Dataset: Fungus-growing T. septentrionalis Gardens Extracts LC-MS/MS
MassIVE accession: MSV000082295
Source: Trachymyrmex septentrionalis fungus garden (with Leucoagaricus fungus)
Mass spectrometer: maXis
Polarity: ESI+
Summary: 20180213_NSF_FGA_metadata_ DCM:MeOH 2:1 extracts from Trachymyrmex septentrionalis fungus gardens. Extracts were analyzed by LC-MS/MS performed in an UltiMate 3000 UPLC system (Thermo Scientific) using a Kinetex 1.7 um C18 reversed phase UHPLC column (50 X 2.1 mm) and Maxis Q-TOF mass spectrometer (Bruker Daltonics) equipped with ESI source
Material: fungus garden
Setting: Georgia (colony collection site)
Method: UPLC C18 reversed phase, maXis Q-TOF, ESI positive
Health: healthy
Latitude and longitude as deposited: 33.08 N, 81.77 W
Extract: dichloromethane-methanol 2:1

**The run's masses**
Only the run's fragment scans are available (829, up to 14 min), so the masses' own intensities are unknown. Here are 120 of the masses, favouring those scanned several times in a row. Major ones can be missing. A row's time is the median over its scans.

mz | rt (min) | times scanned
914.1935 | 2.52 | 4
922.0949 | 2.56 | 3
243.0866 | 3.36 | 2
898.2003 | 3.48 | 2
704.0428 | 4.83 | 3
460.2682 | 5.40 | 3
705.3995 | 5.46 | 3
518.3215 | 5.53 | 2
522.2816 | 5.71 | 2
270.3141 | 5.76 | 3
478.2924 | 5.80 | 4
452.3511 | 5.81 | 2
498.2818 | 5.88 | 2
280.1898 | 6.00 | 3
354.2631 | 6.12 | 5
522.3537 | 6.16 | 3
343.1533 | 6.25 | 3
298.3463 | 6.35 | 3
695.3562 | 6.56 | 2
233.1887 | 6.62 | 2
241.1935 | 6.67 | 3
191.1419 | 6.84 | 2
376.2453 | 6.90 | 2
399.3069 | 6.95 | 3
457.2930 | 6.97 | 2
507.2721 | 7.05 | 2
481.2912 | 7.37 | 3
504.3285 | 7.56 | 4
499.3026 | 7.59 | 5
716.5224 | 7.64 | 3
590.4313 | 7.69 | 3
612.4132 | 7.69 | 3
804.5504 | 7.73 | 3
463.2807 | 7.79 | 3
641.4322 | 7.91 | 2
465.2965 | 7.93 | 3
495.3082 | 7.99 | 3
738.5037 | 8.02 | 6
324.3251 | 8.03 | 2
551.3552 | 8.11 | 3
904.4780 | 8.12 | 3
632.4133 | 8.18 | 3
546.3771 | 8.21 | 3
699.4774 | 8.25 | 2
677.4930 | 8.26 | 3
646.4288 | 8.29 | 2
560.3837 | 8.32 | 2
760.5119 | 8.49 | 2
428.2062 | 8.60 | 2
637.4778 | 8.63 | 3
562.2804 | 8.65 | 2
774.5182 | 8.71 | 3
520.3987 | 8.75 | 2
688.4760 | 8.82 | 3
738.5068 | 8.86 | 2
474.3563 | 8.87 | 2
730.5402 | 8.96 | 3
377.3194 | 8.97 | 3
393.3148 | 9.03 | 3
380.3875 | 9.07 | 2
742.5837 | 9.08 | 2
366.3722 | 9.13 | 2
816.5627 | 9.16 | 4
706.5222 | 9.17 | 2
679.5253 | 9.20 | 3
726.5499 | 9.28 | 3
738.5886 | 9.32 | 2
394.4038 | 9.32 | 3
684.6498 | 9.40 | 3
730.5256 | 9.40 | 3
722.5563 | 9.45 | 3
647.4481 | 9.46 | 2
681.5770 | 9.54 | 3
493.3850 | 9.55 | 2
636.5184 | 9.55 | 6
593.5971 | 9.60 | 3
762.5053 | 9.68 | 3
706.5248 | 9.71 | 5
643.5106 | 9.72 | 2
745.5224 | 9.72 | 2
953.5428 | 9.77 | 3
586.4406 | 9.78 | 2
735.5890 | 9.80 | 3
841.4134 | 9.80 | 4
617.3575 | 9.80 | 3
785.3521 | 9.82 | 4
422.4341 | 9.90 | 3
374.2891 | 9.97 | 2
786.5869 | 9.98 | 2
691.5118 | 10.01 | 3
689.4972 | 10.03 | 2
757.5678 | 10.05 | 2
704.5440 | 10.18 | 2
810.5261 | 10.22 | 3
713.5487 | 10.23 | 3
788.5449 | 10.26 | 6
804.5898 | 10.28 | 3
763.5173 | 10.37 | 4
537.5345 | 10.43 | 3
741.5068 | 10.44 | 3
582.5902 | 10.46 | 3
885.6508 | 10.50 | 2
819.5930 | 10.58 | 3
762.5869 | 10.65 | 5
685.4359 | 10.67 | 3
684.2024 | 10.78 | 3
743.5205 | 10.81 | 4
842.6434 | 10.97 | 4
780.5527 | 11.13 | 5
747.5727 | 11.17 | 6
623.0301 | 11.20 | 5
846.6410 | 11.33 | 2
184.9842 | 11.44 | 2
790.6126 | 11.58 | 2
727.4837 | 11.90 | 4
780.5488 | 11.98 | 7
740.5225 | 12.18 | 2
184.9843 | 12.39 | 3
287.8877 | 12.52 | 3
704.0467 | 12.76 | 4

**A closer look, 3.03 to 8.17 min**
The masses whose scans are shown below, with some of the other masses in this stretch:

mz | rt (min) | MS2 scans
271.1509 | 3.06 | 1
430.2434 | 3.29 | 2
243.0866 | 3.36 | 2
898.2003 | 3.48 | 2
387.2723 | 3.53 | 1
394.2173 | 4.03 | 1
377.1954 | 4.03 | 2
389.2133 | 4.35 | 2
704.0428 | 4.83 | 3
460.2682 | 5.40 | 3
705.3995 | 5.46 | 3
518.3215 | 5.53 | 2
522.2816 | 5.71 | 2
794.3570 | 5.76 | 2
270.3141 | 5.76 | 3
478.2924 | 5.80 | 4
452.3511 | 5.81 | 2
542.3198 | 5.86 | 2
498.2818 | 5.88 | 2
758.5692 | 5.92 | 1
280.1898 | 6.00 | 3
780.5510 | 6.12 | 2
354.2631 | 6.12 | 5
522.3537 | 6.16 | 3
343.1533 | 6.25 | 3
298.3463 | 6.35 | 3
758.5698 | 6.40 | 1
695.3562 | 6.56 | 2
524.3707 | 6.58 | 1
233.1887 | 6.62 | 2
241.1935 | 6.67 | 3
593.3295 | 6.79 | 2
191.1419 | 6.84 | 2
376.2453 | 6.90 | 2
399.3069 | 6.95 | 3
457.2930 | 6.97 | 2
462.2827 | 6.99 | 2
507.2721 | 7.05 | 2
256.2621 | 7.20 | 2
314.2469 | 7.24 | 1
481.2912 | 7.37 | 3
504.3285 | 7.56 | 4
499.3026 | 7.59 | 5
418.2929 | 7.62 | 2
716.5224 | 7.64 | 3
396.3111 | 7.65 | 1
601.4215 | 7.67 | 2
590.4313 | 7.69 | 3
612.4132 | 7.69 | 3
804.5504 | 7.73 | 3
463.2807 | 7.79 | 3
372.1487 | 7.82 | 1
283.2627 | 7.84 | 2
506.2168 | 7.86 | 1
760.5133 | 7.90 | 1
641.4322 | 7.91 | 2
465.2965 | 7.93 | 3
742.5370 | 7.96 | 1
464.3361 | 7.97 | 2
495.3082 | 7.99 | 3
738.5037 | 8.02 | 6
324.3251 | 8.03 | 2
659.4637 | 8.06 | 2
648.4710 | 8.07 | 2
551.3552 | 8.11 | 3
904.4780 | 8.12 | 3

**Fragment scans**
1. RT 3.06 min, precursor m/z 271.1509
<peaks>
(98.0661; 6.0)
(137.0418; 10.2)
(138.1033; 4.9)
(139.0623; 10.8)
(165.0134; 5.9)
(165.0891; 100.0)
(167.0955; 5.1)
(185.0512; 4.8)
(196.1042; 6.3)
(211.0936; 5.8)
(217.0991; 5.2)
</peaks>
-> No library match. No confident formula.

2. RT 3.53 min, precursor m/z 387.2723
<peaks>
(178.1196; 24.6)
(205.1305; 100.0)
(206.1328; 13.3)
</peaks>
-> Ion formula C20H36N4NaO2+; adduct and structure open.
Annotated peaks:
- 178.1196 = C9H17NNaO+
- 205.1305 = C10H18N2NaO+

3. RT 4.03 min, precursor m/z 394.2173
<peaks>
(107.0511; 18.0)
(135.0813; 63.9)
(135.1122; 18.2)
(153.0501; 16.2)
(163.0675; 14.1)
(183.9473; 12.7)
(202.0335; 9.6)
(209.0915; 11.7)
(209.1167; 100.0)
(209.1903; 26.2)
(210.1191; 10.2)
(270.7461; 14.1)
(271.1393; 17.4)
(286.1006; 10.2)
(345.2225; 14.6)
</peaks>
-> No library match. No confident formula. Low-mass fragments fit 135.1122 C5H15N2O2+, 135.0813 C9H11O+.

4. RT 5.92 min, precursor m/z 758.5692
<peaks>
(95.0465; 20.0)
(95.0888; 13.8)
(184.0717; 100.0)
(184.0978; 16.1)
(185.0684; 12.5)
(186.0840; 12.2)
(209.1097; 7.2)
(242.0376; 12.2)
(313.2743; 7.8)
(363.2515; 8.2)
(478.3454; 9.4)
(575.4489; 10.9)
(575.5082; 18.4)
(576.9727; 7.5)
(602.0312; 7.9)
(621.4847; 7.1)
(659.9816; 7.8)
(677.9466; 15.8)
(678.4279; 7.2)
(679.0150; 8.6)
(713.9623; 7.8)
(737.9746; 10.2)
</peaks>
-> phosphatidylcholine; PC 34:2; C42H80NO8P; [M+H]+.
Annotated peaks:
- 184.0978 = C9H14NO3+
- 185.0684 = C8H11NO4+•
- 313.2743 = C19H37O3+
- 363.2515 = C22H35O4+

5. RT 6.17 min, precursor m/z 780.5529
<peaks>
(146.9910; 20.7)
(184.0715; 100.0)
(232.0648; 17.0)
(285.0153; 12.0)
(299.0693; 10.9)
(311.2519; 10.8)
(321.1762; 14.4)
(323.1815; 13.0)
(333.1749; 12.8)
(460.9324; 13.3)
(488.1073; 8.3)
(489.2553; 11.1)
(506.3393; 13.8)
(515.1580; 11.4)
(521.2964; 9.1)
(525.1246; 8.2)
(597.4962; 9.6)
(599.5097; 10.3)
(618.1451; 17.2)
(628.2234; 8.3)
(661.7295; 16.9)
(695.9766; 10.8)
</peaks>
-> [M+H]+ of PC 36:5, C44H78NO8P (rule-based lipid annotation). Only the total of carbons and double bonds is known.
Annotated peaks:
- 285.0153 = C11H10O7P+
- 323.1815 = C25H23+
- 506.3393 = C29H49NO4P+

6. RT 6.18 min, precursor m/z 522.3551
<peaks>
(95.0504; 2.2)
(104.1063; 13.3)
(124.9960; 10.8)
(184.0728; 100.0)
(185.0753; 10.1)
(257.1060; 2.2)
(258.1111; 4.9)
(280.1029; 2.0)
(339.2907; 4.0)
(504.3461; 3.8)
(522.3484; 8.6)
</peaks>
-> Fragments are those of a lysophosphatidylcholine. Mass fits LPC 18:1, C26H52NO7P, as [M+H]+. The chain is known only by its carbons and double bonds.
Annotated peaks:
- 104.1063 = C5H14NO+
- 184.0728 = C5H15NO4P+

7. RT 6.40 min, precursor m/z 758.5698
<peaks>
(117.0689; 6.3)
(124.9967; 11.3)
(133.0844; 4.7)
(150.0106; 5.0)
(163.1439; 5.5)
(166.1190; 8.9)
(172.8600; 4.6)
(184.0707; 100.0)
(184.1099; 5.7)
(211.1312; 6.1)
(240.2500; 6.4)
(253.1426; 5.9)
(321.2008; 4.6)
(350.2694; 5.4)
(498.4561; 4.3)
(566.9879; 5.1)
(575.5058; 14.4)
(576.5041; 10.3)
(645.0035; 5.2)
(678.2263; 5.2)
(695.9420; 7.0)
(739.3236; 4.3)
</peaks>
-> Tentative composition C42H81NO8P+.

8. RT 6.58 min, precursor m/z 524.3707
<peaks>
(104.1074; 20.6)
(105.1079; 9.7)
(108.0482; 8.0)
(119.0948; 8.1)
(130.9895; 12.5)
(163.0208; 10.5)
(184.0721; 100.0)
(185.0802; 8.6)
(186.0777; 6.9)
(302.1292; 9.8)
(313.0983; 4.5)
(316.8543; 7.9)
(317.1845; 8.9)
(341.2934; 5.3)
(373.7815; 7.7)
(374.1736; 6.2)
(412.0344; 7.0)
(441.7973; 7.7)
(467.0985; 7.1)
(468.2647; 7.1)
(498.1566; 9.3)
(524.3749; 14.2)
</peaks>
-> LPC 18:0, C26H54NO7P, [M+H]+; lysophosphatidylcholine by its class-specific fragments. Branching and the place of the chain on the backbone are not determined.
Annotated peaks:
- 104.1074 = C5H14NO+
- 130.9895 = C4H4O3P+
- 184.0721 = C5H15NO4P+
- 185.0802 = C9H13O4+
- 524.3749 = precursor

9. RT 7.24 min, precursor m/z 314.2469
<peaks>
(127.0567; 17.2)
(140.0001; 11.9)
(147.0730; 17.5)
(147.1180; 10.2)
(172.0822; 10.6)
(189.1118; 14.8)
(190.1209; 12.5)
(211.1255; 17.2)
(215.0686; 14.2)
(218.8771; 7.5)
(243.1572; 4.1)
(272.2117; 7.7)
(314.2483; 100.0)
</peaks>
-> Tentative composition C21H32NO+. A better scan would help confirm this.

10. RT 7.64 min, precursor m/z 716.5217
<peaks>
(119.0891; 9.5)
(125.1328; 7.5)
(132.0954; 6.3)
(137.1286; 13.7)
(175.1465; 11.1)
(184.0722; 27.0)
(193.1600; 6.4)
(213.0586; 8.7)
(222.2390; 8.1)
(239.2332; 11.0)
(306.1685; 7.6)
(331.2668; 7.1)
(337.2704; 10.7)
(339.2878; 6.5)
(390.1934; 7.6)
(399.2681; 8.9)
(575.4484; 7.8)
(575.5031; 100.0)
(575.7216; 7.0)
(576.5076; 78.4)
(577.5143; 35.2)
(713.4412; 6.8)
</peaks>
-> Ion formula C39H75NO8P+; adduct and structure open. Class: Glycerophospholipids.
Annotated peaks:
- 125.1328 = C9H17+
- 184.0722 = C5H15NO4P+
- 193.1600 = C13H21O+
- 306.1685 = C17H24NO4+
- 339.2878 = C21H39O3+
- 399.2681 = C22H40O4P+
- 575.5031 = C37H67O4+
- 576.5076 = C33H71NO4P+

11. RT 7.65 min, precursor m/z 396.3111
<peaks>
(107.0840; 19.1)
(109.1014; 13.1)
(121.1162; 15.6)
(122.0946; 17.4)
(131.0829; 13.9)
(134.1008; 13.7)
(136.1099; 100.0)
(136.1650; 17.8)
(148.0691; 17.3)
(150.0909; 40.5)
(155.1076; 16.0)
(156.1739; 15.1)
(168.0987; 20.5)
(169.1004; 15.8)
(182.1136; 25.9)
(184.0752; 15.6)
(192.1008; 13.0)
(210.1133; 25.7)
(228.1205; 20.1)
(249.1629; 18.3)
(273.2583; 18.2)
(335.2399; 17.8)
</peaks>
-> Tentative composition C23H42NO4+. Much of the strong signal is not assigned to this ion.

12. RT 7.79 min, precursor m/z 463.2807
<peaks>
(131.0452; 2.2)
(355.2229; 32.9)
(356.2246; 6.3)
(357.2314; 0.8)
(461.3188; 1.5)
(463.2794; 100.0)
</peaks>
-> Likely formula C28H40O4 ([M+Na]+, ion C28H40NaO4+).
Annotated peaks:
- 355.2229 = C21H32NaO3+
- 463.2794 = precursor
Structure candidates for C28H40O4 [M+Na]+, most likely first:
- Jiangxienone, CC(C)C(C)C=CC(C)C1CCC2C(=CC(=O)OC3(C)CCC=CC3=O)C(=O)CCC21C (0.48)
- not listed (0.52)

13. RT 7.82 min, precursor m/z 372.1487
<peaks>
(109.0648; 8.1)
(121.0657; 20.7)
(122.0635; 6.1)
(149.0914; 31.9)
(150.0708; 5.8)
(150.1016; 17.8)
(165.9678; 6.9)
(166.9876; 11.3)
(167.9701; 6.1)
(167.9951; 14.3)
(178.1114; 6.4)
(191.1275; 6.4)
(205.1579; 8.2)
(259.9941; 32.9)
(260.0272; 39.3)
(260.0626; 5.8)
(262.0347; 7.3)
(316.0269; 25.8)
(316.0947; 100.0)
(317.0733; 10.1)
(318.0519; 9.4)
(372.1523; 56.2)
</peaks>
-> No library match. No confident formula. Low-mass fragments fit 149.0914 C5H13N2O3+, 121.0657 C8H9O+.

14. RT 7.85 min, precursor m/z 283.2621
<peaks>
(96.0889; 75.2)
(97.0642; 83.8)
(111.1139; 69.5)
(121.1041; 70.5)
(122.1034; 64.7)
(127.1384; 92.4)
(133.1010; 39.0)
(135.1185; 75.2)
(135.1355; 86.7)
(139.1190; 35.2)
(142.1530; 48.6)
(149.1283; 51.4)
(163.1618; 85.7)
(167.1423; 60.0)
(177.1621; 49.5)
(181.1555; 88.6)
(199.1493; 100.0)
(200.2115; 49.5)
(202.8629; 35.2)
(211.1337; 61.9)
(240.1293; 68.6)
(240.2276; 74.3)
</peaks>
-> Tentative composition C18H35O2+. Much of the strong signal is not assigned to this ion.

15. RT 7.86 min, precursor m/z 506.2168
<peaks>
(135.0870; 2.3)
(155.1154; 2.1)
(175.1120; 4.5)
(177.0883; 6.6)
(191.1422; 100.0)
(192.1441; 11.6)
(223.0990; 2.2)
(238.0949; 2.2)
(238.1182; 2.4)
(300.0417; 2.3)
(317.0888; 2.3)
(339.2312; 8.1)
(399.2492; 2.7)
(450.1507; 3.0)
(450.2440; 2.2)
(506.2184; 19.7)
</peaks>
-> Tentative composition C30H36NO2S2+.
Annotated peaks:
- 175.1120 = C12H15O+
- 191.1422 = C13H19O+
- 339.2312 = C23H31O2+
- 506.2184 = precursor

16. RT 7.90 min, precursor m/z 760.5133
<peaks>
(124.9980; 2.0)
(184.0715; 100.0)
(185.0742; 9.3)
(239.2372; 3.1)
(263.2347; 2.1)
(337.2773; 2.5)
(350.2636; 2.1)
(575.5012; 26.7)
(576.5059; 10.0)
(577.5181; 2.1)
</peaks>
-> Ion formula C40H75NO10P+; adduct and structure open.

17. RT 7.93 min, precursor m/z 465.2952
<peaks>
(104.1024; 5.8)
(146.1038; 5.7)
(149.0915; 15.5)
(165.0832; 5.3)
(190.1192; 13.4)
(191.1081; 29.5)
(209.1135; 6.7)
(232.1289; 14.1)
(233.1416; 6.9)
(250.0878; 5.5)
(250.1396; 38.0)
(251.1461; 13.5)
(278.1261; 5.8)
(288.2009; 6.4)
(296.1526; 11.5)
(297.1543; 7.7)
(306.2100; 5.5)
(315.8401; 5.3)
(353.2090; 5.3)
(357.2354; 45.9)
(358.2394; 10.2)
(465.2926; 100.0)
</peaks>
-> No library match. No confident formula. Low-mass fragments fit 149.0915 C5H13N2O3+.

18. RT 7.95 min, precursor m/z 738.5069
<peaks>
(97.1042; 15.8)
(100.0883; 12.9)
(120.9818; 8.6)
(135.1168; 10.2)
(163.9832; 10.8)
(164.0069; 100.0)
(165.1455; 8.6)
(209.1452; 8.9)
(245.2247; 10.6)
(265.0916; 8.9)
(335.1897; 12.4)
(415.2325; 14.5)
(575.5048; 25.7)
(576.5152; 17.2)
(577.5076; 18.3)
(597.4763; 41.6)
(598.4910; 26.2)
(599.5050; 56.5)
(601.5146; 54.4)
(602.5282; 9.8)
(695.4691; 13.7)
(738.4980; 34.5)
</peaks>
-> A weak lead: PE 34:2, C39H74NO8P, [M+Na]+. A better scan would help confirm this.
Annotated peaks:
- 135.1168 = C10H15+
- 164.0069 = C6H5NaO4+•
- 598.4910 = C33H70NNaO4P+
- 601.5146 = C37H70NaO4+
- 602.5282 = C35H73NO4P+
- 738.4980 = precursor

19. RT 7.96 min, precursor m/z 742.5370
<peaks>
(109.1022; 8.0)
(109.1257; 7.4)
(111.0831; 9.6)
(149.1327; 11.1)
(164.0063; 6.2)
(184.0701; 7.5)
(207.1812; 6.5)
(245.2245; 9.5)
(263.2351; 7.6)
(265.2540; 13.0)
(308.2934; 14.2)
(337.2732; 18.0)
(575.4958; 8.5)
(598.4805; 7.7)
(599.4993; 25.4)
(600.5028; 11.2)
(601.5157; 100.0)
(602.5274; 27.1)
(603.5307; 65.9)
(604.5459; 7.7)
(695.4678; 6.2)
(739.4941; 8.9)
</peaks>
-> Ion formula C41H77NO8P+; adduct and structure open. Class: Glycerophospholipids.
Annotated peaks:
- 109.1022 = C8H13+
- 149.1327 = C11H17+
- 263.2351 = C18H31O+
- 265.2540 = C18H33O+
- 308.2934 = C20H38NO+
- 337.2732 = C21H37O3+
- 601.5157 = C39H69O4+
- 602.5274 = C35H73NO4P+

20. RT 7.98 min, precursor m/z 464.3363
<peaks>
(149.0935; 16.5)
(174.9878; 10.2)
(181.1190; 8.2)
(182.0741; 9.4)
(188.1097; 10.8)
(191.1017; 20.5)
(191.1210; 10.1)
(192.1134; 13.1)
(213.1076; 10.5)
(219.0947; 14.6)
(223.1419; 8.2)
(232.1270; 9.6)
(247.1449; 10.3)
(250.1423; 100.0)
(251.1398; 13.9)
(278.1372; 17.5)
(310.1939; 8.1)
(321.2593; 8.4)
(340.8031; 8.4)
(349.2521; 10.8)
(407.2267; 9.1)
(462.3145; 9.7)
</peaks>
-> Tentative composition C27H46NO5+. A better scan would help confirm this.
Annotated peaks:
- 192.1134 = C12H16O2+•
- 250.1423 = C14H20NO3+
- 278.1372 = C15H20NO4+
- 321.2593 = C24H33+
- 349.2521 = C25H33O+

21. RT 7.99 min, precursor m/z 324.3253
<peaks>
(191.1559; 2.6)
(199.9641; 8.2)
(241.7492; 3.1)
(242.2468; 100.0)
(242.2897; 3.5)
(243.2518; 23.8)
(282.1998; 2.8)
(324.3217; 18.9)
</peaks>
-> Likely formula C21H41NO ([M+H]+, ion C21H42NO+). A better scan would help confirm this.
Annotated peaks:
- 242.2468 = C15H32NO+ loss of C6H10
Structure candidates for C21H41NO [M+H]+, most likely first:
- CCCCCCCCCCCCCCC(=O)NC1CCCCC1 (in silico) (0.20)
- not listed (0.80)

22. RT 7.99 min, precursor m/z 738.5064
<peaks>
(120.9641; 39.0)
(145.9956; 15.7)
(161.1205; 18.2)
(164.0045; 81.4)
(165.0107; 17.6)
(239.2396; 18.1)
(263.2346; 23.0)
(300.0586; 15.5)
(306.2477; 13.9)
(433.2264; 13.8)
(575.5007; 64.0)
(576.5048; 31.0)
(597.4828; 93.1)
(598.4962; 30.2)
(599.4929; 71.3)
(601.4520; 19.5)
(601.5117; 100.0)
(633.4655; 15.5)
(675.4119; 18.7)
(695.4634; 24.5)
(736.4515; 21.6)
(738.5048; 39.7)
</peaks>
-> A weak lead: PE 36:5, C41H72NO8P, [M+H]+.
Annotated peaks:
- 161.1205 = C11H15N+•
- 575.5007 = C37H67O4+
- 598.4962 = C35H69NO4P+
- 633.4655 = C38H66O5P+
- 695.4634 = C39H68O8P+ loss of C2H5N
- 738.5048 = precursor

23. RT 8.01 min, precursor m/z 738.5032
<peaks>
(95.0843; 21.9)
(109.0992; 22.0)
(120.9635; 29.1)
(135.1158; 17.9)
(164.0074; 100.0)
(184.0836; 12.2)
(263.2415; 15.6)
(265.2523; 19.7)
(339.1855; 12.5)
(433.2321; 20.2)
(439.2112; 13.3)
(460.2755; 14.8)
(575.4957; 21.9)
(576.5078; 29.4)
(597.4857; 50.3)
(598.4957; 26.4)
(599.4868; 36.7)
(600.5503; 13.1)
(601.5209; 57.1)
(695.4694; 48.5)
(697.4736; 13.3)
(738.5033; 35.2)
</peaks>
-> Likely formula C39H74NO8P ([M+Na]+, ion C39H74NNaO8P+). Class: Glycerophospholipids.
Annotated peaks:
- 164.0074 = C2H8NNaO4P+
- 439.2112 = C20H35NNaO6P+•
- 597.4857 = C37H66NaO4+
- 738.5033 = precursor

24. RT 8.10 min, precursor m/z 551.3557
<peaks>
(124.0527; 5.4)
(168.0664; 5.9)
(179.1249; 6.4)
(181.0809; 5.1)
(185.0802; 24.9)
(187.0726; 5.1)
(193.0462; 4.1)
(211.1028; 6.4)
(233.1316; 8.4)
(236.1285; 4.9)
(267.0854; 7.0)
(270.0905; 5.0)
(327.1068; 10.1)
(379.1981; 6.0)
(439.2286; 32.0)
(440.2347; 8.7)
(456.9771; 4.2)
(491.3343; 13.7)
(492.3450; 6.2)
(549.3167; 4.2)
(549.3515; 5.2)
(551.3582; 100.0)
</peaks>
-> Likely formula C29H52O8 ([M+Na]+, ion C29H52NaO8+). A better scan would help confirm this.
Annotated peaks:
- 124.0527 = C7H8O2+•
- 185.0802 = C9H13O4+
- 187.0726 = C10H12NaO2+
- 193.0462 = C8H10NaO4+
- 327.1068 = C13H20NaO8+
- 439.2286 = C21H36NaO8+
- 491.3343 = C27H48NaO6+ loss of C2H4O2
- 551.3582 = precursor

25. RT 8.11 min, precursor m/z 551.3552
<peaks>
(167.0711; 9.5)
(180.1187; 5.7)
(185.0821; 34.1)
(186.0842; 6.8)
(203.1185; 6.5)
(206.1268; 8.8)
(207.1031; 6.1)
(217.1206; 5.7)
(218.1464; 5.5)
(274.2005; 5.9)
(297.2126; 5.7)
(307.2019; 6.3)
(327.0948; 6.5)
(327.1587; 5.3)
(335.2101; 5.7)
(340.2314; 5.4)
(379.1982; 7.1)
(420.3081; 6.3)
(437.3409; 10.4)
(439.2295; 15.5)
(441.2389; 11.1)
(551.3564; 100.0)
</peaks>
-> Tentative composition C29H52NaO8+. A better scan would help confirm this.

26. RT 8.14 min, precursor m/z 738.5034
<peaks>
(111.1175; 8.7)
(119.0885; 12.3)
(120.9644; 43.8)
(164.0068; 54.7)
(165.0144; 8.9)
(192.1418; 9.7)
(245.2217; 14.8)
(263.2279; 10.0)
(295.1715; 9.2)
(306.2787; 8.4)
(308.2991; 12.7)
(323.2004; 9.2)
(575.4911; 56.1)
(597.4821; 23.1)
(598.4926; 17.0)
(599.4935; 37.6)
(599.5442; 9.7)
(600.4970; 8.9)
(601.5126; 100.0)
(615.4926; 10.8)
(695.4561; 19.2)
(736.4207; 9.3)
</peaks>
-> Likely formula C39H74NO8P ([M+Na]+, ion C39H74NNaO8P+). Class: Glycerophospholipids.
Annotated peaks:
- 111.1175 = C8H15+
- 295.1715 = C20H23O2+
- 597.4821 = C37H66NaO4+

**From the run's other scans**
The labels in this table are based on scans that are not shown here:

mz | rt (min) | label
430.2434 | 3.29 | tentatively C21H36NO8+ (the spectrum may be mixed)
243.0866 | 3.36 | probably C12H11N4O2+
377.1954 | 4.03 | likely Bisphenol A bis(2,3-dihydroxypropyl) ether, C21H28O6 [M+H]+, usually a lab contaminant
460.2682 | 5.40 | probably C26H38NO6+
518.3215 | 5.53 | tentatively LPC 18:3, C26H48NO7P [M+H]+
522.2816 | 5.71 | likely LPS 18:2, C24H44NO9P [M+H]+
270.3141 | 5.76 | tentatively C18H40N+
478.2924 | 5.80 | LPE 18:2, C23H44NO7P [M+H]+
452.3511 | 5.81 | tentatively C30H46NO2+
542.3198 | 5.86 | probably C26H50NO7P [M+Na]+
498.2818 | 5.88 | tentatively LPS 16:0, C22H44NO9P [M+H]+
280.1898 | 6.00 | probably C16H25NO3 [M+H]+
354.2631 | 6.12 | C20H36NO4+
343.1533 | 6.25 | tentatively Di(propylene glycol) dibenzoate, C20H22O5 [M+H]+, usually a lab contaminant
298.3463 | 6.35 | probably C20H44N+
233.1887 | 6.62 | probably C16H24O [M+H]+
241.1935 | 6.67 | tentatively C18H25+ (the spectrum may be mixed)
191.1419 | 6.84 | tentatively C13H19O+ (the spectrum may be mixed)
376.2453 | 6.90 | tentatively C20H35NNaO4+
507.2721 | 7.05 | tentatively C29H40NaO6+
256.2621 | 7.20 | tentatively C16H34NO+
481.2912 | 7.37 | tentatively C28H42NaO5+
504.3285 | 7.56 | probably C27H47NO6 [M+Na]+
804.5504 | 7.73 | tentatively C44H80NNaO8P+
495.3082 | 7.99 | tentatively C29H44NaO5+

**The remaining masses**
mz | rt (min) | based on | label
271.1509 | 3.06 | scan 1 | unknown
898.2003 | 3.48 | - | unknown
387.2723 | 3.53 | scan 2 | C20H36N4NaO2+
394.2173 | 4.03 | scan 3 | unknown
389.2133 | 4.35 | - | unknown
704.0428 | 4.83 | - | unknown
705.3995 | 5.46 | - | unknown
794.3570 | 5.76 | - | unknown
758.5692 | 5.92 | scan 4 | PC 34:2, C42H80NO8P [M+H]+
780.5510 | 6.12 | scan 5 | PC 36:5, C44H78NO8P [M+H]+
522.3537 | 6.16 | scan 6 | LPC 18:1, C26H52NO7P [M+H]+
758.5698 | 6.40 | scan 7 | tentatively C42H81NO8P+
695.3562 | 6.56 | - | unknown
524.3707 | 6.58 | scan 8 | LPC 18:0, C26H54NO7P [M+H]+
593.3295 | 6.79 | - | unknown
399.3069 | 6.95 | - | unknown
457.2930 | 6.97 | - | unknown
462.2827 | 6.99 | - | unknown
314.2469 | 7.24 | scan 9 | tentatively C21H32NO+
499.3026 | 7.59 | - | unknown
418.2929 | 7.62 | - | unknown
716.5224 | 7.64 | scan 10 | C39H75NO8P+
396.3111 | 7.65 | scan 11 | tentatively C23H42NO4+ (the spectrum may be mixed)
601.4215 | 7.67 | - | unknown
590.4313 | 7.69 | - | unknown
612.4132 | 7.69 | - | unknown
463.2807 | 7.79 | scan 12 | probably C28H40O4 [M+Na]+
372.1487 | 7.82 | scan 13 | unknown
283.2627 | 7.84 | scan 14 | tentatively C18H35O2+ (the spectrum may be mixed)
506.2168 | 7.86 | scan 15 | tentatively C30H36NO2S2+
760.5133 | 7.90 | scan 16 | probably C40H75NO10P+
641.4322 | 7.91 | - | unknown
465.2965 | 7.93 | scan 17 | unknown
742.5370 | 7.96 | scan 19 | C41H77NO8P+
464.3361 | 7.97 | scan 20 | tentatively C27H46NO5+
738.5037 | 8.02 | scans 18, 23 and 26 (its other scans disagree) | tentatively PE 34:2, C39H74NO8P [M+Na]+
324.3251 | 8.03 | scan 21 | probably C21H41NO [M+H]+
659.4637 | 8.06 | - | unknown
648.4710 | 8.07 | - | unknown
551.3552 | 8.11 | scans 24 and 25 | probably C29H52O8 [M+Na]+
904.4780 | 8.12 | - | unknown